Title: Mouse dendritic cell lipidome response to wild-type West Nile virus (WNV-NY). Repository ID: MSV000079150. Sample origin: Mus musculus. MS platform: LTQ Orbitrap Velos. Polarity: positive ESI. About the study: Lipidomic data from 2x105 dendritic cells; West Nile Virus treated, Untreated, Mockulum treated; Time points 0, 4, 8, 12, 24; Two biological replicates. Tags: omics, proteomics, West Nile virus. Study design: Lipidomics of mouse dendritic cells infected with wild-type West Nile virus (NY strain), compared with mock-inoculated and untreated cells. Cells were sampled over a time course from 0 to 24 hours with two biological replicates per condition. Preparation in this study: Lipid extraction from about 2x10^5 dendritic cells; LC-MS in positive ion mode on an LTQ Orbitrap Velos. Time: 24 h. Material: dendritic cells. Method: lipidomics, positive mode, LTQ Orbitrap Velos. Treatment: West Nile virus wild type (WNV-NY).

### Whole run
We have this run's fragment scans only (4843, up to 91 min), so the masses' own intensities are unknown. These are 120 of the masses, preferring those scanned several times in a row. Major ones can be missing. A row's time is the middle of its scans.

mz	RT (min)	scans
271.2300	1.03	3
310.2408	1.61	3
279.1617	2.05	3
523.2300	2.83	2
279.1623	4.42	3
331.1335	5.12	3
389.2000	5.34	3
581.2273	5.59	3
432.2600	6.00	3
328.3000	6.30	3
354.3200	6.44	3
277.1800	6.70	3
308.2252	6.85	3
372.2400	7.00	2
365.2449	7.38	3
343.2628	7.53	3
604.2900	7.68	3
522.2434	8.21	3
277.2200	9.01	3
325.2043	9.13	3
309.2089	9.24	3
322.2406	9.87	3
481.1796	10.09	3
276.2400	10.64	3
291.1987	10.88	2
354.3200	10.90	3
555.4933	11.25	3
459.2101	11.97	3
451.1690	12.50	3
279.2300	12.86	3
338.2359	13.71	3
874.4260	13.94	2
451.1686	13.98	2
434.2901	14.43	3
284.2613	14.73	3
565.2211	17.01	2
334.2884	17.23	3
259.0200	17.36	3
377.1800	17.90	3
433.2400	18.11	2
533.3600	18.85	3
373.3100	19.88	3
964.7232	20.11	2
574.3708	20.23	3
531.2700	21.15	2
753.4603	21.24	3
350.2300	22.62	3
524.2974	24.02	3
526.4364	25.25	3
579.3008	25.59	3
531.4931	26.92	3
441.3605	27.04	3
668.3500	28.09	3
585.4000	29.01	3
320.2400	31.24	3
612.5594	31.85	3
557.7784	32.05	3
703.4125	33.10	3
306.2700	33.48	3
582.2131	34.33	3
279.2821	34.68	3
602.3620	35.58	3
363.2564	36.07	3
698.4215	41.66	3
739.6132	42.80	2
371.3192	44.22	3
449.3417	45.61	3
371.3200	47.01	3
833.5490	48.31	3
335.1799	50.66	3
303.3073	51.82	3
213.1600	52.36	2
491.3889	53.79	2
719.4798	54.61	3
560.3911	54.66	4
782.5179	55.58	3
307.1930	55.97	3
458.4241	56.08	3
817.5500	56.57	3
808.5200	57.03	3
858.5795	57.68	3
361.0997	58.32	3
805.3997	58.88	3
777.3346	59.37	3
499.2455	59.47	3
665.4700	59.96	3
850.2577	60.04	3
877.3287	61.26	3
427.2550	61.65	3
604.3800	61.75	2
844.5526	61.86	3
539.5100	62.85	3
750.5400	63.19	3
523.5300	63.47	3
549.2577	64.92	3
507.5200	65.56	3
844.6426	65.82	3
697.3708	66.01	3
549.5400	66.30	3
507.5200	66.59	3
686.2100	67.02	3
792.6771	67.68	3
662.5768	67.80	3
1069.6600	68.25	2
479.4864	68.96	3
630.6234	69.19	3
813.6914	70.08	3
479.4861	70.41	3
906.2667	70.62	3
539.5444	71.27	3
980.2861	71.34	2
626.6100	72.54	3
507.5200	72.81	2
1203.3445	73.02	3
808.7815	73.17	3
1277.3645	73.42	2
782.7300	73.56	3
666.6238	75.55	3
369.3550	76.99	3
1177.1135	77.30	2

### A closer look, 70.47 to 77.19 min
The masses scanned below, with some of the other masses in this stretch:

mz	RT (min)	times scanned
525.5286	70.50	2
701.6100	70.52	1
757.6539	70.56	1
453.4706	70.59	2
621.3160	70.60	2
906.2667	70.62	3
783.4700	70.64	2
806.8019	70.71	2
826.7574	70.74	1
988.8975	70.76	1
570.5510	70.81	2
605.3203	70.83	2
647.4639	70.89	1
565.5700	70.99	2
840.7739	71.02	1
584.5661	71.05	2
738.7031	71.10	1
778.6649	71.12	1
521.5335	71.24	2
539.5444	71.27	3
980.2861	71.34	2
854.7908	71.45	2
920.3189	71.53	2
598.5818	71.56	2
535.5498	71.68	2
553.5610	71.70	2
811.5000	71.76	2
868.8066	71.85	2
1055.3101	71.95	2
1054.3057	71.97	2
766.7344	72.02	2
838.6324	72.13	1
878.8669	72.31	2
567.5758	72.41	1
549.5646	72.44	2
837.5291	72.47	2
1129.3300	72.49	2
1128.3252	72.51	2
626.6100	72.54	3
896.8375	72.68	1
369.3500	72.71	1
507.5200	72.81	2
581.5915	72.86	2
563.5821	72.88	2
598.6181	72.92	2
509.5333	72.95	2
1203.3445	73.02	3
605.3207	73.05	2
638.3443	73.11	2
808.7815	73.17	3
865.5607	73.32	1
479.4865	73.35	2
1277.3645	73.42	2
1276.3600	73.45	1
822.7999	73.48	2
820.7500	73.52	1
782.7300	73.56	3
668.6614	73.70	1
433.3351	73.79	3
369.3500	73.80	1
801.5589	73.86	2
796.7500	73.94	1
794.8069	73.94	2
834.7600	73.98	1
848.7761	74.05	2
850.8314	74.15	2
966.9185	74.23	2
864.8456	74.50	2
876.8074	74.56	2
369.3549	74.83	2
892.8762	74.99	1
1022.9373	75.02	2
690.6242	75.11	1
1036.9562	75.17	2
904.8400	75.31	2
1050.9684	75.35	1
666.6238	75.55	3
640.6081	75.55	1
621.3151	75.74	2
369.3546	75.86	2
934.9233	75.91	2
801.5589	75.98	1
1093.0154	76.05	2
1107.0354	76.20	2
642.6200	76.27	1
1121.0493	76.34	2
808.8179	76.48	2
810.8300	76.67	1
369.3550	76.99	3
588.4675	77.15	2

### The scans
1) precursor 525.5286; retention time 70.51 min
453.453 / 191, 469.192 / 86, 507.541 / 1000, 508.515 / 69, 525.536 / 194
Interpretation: Ion formula C34H69O3+; adduct and structure open. A better scan would help confirm this. Some main peaks are unassigned, so the spectrum may be mixed.

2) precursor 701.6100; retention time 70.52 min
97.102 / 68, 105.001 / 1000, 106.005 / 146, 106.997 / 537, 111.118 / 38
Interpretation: Ion formula probably C43H82NaO5+. Another ion of the same compound would help confirm this. Some main peaks are unassigned, so the spectrum may be mixed.

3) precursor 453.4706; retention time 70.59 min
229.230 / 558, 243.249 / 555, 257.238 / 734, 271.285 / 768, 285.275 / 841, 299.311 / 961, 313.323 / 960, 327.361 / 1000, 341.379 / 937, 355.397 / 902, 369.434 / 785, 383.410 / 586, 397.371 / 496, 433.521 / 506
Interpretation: Ion formula probably C30H61O2+. Some main peaks are unassigned, so the spectrum may be mixed.

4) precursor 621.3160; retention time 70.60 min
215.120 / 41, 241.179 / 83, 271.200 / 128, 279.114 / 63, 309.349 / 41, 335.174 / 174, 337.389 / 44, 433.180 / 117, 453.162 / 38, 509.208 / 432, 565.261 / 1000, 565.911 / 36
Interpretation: Ion formula C33H51O7P2+; adduct and structure open. A better scan would help confirm this.

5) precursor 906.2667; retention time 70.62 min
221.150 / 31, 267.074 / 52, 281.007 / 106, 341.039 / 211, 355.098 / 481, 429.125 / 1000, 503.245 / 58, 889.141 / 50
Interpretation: Reads as siloxane background ion. A better scan would help confirm this.

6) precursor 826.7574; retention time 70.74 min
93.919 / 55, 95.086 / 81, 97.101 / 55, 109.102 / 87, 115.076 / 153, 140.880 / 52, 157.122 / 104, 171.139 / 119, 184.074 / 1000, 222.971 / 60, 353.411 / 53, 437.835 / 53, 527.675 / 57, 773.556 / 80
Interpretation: By mass alone: 109.102 C8H13+, 95.086 C7H11+. No confident formula. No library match.

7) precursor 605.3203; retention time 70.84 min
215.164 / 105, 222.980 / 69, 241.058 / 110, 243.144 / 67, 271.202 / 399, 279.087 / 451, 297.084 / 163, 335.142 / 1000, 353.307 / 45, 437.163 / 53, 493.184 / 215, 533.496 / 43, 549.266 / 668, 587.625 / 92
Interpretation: Ion formula C33H51O6P2+; adduct and structure open. A better scan would help confirm this.

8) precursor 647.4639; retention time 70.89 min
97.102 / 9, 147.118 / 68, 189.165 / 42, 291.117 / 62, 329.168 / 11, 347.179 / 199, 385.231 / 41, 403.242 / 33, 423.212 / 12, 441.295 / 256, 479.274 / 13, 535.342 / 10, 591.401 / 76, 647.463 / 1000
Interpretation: [M+H]+ of C42H63O3P; a weak lead is Irgafos 168, CC(C)(C)c1ccc(OP(Oc2ccc(C(C)(C)C)cc2C(C)(C)C)Oc2ccc(C(C)(C)C)cc2C(C)(C)C)c(C(C)(C)C)c1 or something close to it. Likely class: Benzene and substituted derivatives.
Ranked candidates for C42H63O3P [M+H]+: Irgafos 168, CC(C)(C)c1ccc(OP(Oc2ccc(C(C)(C)C)cc2C(C)(C)C)Oc2ccc(C(C)(C)C)cc2C(C)(C)C)c(C(C)(C)C)c1 0.30; tris(3,5-ditert-butylphenyl) phosphite, CC(C)(C)c1cc(OP(Oc2cc(C(C)(C)C)cc(C(C)(C)C)c2)Oc2cc(C(C)(C)C)cc(C(C)(C)C)c2)cc(C(C)(C)C)c1 0.04; none of these 0.66
Fragment ions: m/z 147.118 C11H15+; m/z 189.165 C14H21+; m/z 291.117 C16H20O3P+; m/z 347.179 C20H28O3P+; m/z 403.242 C24H36O3P+; m/z 423.212 C26H32O3P+; m/z 479.274 C30H40O3P+ (loss of C12H24); m/z 591.401 C38H56O3P+ (loss of C4H8); m/z 647.463 precursor

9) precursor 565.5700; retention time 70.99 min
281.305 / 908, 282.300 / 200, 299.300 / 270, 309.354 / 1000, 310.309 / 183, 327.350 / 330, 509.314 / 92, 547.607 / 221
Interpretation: Ion formula C36H73N2O2+; adduct and structure open. A better scan would help confirm this.

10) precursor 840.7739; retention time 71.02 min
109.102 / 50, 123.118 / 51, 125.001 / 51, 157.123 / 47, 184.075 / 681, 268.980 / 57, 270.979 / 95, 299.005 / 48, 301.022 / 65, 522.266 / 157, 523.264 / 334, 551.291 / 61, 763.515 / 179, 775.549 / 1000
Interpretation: By mass alone: 123.118 C9H15+, 109.102 C8H13+. No confident formula. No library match.

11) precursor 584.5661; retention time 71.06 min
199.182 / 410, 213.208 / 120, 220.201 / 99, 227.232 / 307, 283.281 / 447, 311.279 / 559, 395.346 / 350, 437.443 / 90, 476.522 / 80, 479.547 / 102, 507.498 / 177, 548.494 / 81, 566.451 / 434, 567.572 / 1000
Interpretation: Ion formula probably C36H74NO4+. Some main peaks are unassigned, so the spectrum may be mixed.

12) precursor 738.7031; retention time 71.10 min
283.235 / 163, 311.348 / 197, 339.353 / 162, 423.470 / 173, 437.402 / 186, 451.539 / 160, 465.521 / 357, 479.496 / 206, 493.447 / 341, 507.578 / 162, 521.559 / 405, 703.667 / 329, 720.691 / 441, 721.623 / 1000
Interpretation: Ion formula probably C46H92NO5+.

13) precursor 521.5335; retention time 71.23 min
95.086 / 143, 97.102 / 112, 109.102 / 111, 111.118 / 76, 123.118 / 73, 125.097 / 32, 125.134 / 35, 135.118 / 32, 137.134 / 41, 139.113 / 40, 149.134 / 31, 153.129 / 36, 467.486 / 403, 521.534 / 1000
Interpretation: Ion formula probably C35H69O2+. Another ion of the same compound would help confirm this.
Fragment ions: m/z 95.086 C7H11+; m/z 97.102 C7H13+; m/z 109.102 C8H13+; m/z 111.118 C8H15+; m/z 123.118 C9H15+; m/z 125.097 C8H13O+; m/z 125.134 C9H17+; m/z 135.118 C10H15+; m/z 137.134 C10H17+; m/z 139.113 C9H15O+; m/z 149.134 C11H17+; m/z 153.129 C10H17O+; m/z 467.486 C31H63O2+ (loss of C4H6); m/z 521.534 precursor

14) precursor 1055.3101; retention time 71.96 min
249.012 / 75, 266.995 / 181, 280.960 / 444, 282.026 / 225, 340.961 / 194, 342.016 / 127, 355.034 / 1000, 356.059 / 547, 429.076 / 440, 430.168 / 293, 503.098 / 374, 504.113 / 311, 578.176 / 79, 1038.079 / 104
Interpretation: Reads as siloxane background ion. A better scan would help confirm this.

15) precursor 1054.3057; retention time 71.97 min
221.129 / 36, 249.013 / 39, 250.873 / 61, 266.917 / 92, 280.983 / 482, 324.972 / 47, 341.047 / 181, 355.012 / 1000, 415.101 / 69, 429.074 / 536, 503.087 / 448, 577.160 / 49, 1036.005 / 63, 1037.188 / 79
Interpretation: Reads as siloxane background ion. A better scan would help confirm this.

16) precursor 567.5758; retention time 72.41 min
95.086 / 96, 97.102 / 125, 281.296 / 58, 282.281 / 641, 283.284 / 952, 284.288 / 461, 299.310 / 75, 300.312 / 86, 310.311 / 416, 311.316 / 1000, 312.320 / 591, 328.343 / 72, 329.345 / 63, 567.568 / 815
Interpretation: Ion formula probably C36H73N2O2+. The selected precursor is its M+2 isotope peak.

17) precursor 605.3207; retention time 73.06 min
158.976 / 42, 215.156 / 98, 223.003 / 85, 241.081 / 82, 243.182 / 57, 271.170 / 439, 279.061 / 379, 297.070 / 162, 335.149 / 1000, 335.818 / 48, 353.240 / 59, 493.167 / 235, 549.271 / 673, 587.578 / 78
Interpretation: Ion formula C33H51O6P2+; adduct and structure open. A better scan would help confirm this.

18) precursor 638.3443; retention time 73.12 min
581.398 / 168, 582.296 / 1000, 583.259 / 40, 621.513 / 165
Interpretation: Tentative formulas, best first: C29H52NO14+ 0.18. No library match.

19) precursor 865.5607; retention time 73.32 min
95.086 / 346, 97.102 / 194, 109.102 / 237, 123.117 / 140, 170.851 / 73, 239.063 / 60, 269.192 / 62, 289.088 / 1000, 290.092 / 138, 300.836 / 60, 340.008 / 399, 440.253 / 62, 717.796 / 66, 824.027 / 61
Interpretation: By mass alone: 109.102 C8H13+, 97.102 C7H13+, 95.086 C7H11+. No confident formula. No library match.

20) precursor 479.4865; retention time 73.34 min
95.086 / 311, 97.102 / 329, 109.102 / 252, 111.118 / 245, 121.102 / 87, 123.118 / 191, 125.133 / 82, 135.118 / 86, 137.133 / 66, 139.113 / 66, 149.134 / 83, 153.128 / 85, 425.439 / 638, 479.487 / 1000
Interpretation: Ion formula probably C32H63O2+.
Fragment ions: m/z 95.086 C7H11+; m/z 97.102 C7H13+; m/z 109.102 C8H13+; m/z 111.118 C8H15+; m/z 121.102 C9H13+; m/z 123.118 C9H15+; m/z 125.133 C9H17+; m/z 135.118 C10H15+; m/z 137.133 C10H17+; m/z 139.113 C9H15O+; m/z 149.134 C11H17+; m/z 153.128 C10H17O+; m/z 425.439 C28H57O2+ (loss of C4H6); m/z 479.487 precursor

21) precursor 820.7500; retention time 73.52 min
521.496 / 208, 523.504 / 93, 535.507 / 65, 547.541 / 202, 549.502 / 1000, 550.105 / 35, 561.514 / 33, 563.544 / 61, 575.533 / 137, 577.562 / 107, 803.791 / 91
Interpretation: Ion formula probably C51H98NO6+.

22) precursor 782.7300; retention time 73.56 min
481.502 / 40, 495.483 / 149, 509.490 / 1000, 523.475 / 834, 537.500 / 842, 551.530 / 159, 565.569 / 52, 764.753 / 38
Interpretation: Level 3: TG 45:0 | C48H92O6 | [M+NH4]+. Only the total of carbons and double bonds is known.
Fragment ions: m/z 481.502 C32H65O2+; m/z 495.483 C32H63O3+; m/z 523.475 C33H63O4+

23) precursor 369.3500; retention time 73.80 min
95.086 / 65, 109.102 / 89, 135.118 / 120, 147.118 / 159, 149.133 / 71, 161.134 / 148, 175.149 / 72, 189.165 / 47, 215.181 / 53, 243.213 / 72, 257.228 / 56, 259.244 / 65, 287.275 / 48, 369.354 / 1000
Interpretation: By mass alone: 161.134 C12H17+, 149.133 C11H17+, 147.118 C11H15+, 135.118 C10H15+, 109.102 C8H13+, 95.086 C7H11+. Tentative formulas, best first: C22H45N2O2+ 0.19. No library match.

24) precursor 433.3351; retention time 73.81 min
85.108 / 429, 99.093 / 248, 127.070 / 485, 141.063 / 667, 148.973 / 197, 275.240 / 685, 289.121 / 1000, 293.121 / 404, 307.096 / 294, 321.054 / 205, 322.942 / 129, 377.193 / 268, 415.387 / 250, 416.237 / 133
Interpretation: Ion formula probably C27H45O4+. Some main peaks are unassigned, so the spectrum may be mixed.

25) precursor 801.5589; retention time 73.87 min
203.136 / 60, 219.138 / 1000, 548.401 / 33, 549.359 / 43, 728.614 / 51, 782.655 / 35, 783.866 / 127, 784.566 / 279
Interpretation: Likely Irganox 3114, CC(C)(C)c1cc(Cn2c(=O)n(Cc3cc(C(C)(C)C)c(O)c(C(C)(C)C)c3)c(=O)n(Cc3cc(C(C)(C)C)c(O)c(C(C)(C)C)c3)c2=O)cc(C(C)(C)C)c1O (C48H69N3O6, [M+NH4]+). A better scan would help confirm this.
Ranked candidates for C48H69N3O6 [M+NH4]+: Irganox 3114, CC(C)(C)c1cc(Cn2c(=O)n(Cc3cc(C(C)(C)C)c(O)c(C(C)(C)C)c3)c(=O)n(Cc3cc(C(C)(C)C)c(O)c(C(C)(C)C)c3)c2=O)cc(C(C)(C)C)c1O 0.71; none of these 0.29
Fragment ions: m/z 219.138 C12H17N3O+•

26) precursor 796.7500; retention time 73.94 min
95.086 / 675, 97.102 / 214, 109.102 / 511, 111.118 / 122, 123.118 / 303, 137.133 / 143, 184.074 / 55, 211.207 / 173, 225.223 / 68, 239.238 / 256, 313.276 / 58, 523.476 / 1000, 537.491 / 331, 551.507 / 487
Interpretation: C49H98NO6+; most likely C49H94O6 as [M+NH4]+. No structure assigned.
Fragment ions: m/z 95.086 C7H11+; m/z 97.102 C7H13+; m/z 109.102 C8H13+; m/z 111.118 C8H15+; m/z 123.118 C9H15+; m/z 137.133 C10H17+; m/z 211.207 C14H27O+; m/z 225.223 C15H29O+; m/z 239.238 C16H31O+; m/z 313.276 C19H37O3+; m/z 523.476 C33H63O4+; m/z 537.491 C34H65O4+; m/z 551.507 C35H67O4+

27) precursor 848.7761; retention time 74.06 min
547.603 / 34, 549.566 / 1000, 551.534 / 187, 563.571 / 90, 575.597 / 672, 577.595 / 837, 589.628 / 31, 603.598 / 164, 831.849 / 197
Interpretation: Ion formula probably C53H102NO6+.
Fragment ions: m/z 549.566 C37H73O2+; m/z 577.595 C39H77O2+

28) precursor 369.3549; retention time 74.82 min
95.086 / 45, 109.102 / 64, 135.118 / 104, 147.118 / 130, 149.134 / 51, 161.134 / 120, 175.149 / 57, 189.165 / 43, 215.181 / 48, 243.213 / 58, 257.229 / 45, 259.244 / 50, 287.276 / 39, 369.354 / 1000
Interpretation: Ion formula C27H45+; adduct and structure open.
Fragment ions: m/z 95.086 C7H11+; m/z 109.102 C8H13+; m/z 135.118 C10H15+; m/z 147.118 C11H15+; m/z 149.134 C11H17+; m/z 161.134 C12H17+; m/z 175.149 C13H19+ (loss of C14H26); m/z 189.165 C14H21+ (loss of C13H24); m/z 215.181 C16H23+ (loss of C11H22); m/z 243.213 C18H27+ (loss of C9H18); m/z 257.229 C19H29+ (loss of C8H16); m/z 259.244 C19H31+ (loss of C8H14); m/z 287.276 C21H35+ (loss of C6H10); m/z 369.354 precursor

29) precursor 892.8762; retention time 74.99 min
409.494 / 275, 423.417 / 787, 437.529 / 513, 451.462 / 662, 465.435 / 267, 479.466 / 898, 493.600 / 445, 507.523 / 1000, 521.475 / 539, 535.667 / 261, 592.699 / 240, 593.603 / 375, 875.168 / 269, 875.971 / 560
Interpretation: Ion formula probably C57H114NO5+.

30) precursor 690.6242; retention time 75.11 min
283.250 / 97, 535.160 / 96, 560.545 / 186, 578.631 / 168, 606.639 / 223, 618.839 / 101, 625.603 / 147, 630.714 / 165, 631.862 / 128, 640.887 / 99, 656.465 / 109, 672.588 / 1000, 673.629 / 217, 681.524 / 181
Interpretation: A weak lead: CE 20:4, C47H76O2, [M+NH4]+.

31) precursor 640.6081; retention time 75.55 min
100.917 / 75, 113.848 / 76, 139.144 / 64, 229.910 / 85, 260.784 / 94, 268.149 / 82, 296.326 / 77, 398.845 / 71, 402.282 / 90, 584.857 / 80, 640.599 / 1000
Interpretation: Reads as inorganic or metal-containing ion.

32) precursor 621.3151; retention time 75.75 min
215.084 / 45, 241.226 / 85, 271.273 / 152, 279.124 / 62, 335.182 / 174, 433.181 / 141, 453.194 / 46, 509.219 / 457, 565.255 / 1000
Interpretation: C33H51O7P2+; most likely C33H50O7P2 as [M+H]+. No structure assigned. A better scan would help confirm this.
Ranked candidates for C33H50O7P2 [M+H]+: CC(C)(C)c1ccc(OP2OCC3(CO2)COP(=O)(Oc2ccc(C(C)(C)C)cc2C(C)(C)C)OC3)c(C(C)(C)C)c1 0.29; CC(C)(C)c1ccc(OP2(=O)OCC3(CO2)COP(=O)(c2ccc(C(C)(C)C)cc2C(C)(C)C)OC3)c(C(C)(C)C)c1 (in silico) 0.03; none of these 0.68
Fragment ions: m/z 215.084 C10H16O3P+; m/z 335.182 C26H23+; m/z 565.255 C29H43O7P2+ (loss of C4H8)

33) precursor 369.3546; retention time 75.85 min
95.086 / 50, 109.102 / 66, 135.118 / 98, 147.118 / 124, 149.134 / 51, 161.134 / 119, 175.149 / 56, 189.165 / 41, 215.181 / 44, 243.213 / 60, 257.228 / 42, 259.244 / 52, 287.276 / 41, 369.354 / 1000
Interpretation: Ion formula C27H45+; adduct and structure open.
Fragment ions: m/z 95.086 C7H11+; m/z 109.102 C8H13+; m/z 135.118 C10H15+; m/z 147.118 C11H15+; m/z 149.134 C11H17+; m/z 161.134 C12H17+; m/z 175.149 C13H19+ (loss of C14H26); m/z 189.165 C14H21+ (loss of C13H24); m/z 215.181 C16H23+ (loss of C11H22); m/z 243.213 C18H27+ (loss of C9H18); m/z 257.228 C19H29+ (loss of C8H16); m/z 259.244 C19H31+ (loss of C8H14); m/z 287.276 C21H35+ (loss of C6H10); m/z 369.354 precursor

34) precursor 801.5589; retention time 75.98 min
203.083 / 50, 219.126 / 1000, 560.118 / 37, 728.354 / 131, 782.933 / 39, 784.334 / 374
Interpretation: [M+NH4]+ of C48H69N3O6; probably Irganox 3114, CC(C)(C)c1cc(Cn2c(=O)n(Cc3cc(C(C)(C)C)c(O)c(C(C)(C)C)c3)c(=O)n(Cc3cc(C(C)(C)C)c(O)c(C(C)(C)C)c3)c2=O)cc(C(C)(C)C)c1O or a near isomer. A better scan would help confirm this.
Ranked candidates for C48H69N3O6 [M+NH4]+: Irganox 3114, CC(C)(C)c1cc(Cn2c(=O)n(Cc3cc(C(C)(C)C)c(O)c(C(C)(C)C)c3)c(=O)n(Cc3cc(C(C)(C)C)c(O)c(C(C)(C)C)c3)c2=O)cc(C(C)(C)C)c1O 0.33; none of these 0.67
Fragment ions: m/z 203.083 C11H11N2O2+; m/z 219.126 C11H15N4O+

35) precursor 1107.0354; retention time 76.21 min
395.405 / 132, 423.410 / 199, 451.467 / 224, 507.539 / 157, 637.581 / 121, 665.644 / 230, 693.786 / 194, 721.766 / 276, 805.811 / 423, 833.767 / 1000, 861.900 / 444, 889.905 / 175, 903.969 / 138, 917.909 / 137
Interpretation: [M+NH4]+ of C69H132O8; a weak lead is CCCCCCCCCCCCCCCCCC(=O)OC(CCCCCCCCCCC)CCCC(=O)OCC(COC(=O)CCCCCCCCCCCCCCC)OC(=O)CCCCCCCCCCCCCCC or something close to it.

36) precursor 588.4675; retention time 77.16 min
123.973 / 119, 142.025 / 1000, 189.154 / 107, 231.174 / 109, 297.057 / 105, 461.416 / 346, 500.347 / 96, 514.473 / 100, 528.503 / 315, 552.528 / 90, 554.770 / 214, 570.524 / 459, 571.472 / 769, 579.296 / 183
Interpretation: Ion formula probably C36H62NO5+.

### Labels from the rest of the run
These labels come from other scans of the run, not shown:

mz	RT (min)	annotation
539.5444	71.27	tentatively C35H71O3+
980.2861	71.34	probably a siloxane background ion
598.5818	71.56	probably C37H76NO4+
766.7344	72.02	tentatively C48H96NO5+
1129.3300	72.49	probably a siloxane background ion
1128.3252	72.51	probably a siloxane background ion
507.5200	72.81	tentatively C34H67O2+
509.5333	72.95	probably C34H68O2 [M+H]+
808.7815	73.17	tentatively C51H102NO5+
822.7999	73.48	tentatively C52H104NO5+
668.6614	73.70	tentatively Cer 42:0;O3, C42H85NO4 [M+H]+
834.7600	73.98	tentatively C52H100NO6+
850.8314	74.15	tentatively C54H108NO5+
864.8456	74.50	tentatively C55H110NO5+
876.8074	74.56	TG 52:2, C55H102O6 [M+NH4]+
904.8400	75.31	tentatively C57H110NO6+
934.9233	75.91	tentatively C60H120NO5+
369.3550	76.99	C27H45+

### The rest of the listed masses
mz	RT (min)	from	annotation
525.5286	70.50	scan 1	probably C34H69O3+ (the spectrum may be mixed)
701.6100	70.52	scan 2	tentatively C43H82NaO5+ (the spectrum may be mixed)
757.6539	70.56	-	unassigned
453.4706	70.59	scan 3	tentatively C30H61O2+ (the spectrum may be mixed)
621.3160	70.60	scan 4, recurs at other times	probably C33H51O7P2+ (perhaps background, or a peak's tail)
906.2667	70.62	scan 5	probably a siloxane background ion
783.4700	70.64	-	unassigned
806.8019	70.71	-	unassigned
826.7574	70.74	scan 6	unassigned
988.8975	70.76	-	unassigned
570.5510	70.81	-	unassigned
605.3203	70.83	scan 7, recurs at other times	probably C33H51O6P2+ (perhaps background, or a peak's tail)
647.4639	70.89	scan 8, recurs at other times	tentatively Irgafos 168 or an isomer, C42H63O3P [M+H]+, usually a lab contaminant (perhaps background, or a peak's tail)
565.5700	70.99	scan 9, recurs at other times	probably C36H73N2O2+ (perhaps background, or a peak's tail)
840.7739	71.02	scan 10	unassigned
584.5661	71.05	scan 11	tentatively C36H74NO4+ (the spectrum may be mixed)
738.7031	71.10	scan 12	tentatively C46H92NO5+
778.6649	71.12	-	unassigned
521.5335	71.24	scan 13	tentatively C35H69O2+
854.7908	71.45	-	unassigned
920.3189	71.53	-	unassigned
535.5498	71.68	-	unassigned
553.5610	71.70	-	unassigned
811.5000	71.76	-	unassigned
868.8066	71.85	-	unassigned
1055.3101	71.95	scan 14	probably a siloxane background ion
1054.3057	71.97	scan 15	probably a siloxane background ion
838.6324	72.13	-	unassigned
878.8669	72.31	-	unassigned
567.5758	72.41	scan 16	perhaps an isotope peak of C36H73N2O2+
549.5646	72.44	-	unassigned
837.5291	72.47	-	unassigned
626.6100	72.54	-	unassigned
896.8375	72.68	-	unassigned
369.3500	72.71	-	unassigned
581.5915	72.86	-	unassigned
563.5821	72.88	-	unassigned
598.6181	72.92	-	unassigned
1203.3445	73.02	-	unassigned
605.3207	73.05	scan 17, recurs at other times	probably C33H51O6P2+ (perhaps background, or a peak's tail)
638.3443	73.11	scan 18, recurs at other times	unassigned (perhaps background, or a peak's tail)
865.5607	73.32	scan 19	unassigned
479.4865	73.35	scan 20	tentatively C32H63O2+
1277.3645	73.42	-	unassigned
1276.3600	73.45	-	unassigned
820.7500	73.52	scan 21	tentatively C51H98NO6+
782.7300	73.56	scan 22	TG 45:0, C48H92O6 [M+NH4]+
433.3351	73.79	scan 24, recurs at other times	tentatively C27H45O4+ (the spectrum may be mixed) (perhaps background, or a peak's tail)
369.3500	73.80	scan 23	unassigned
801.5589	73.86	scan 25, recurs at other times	likely Irganox 3114, C48H69N3O6 [M+NH4]+, usually a lab contaminant (perhaps background, or a peak's tail)
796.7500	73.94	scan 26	probably C49H94O6 [M+NH4]+
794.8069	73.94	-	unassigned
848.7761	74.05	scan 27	tentatively C53H102NO6+
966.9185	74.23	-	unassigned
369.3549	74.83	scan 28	C27H45+
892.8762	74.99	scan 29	tentatively C57H114NO5+
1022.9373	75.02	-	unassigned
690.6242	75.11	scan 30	tentatively CE 20:4, C47H76O2 [M+NH4]+
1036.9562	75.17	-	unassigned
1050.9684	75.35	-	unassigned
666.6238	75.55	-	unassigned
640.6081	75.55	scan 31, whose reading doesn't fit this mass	unassigned
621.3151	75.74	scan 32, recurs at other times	probably C33H50O7P2 [M+H]+ (perhaps background, or a peak's tail)
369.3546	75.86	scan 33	C27H45+
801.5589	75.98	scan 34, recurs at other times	likely Irganox 3114 or an isomer, C48H69N3O6 [M+NH4]+, usually a lab contaminant (perhaps background, or a peak's tail)
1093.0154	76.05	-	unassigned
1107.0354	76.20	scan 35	tentatively CCCCCCCCCCCCCCCCCC(=O)OC(CCCCCCCCCCC)CCCC(=O)OCC(COC(=O)CCCCCCCCCCCCCCC)OC(=O)CCCCCCCCCCCCCCC or an isomer, C69H132O8 [M+NH4]+
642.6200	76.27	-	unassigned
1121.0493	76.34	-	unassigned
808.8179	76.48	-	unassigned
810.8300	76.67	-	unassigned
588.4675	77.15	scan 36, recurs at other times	tentatively C36H62NO5+ (perhaps background, or a peak's tail)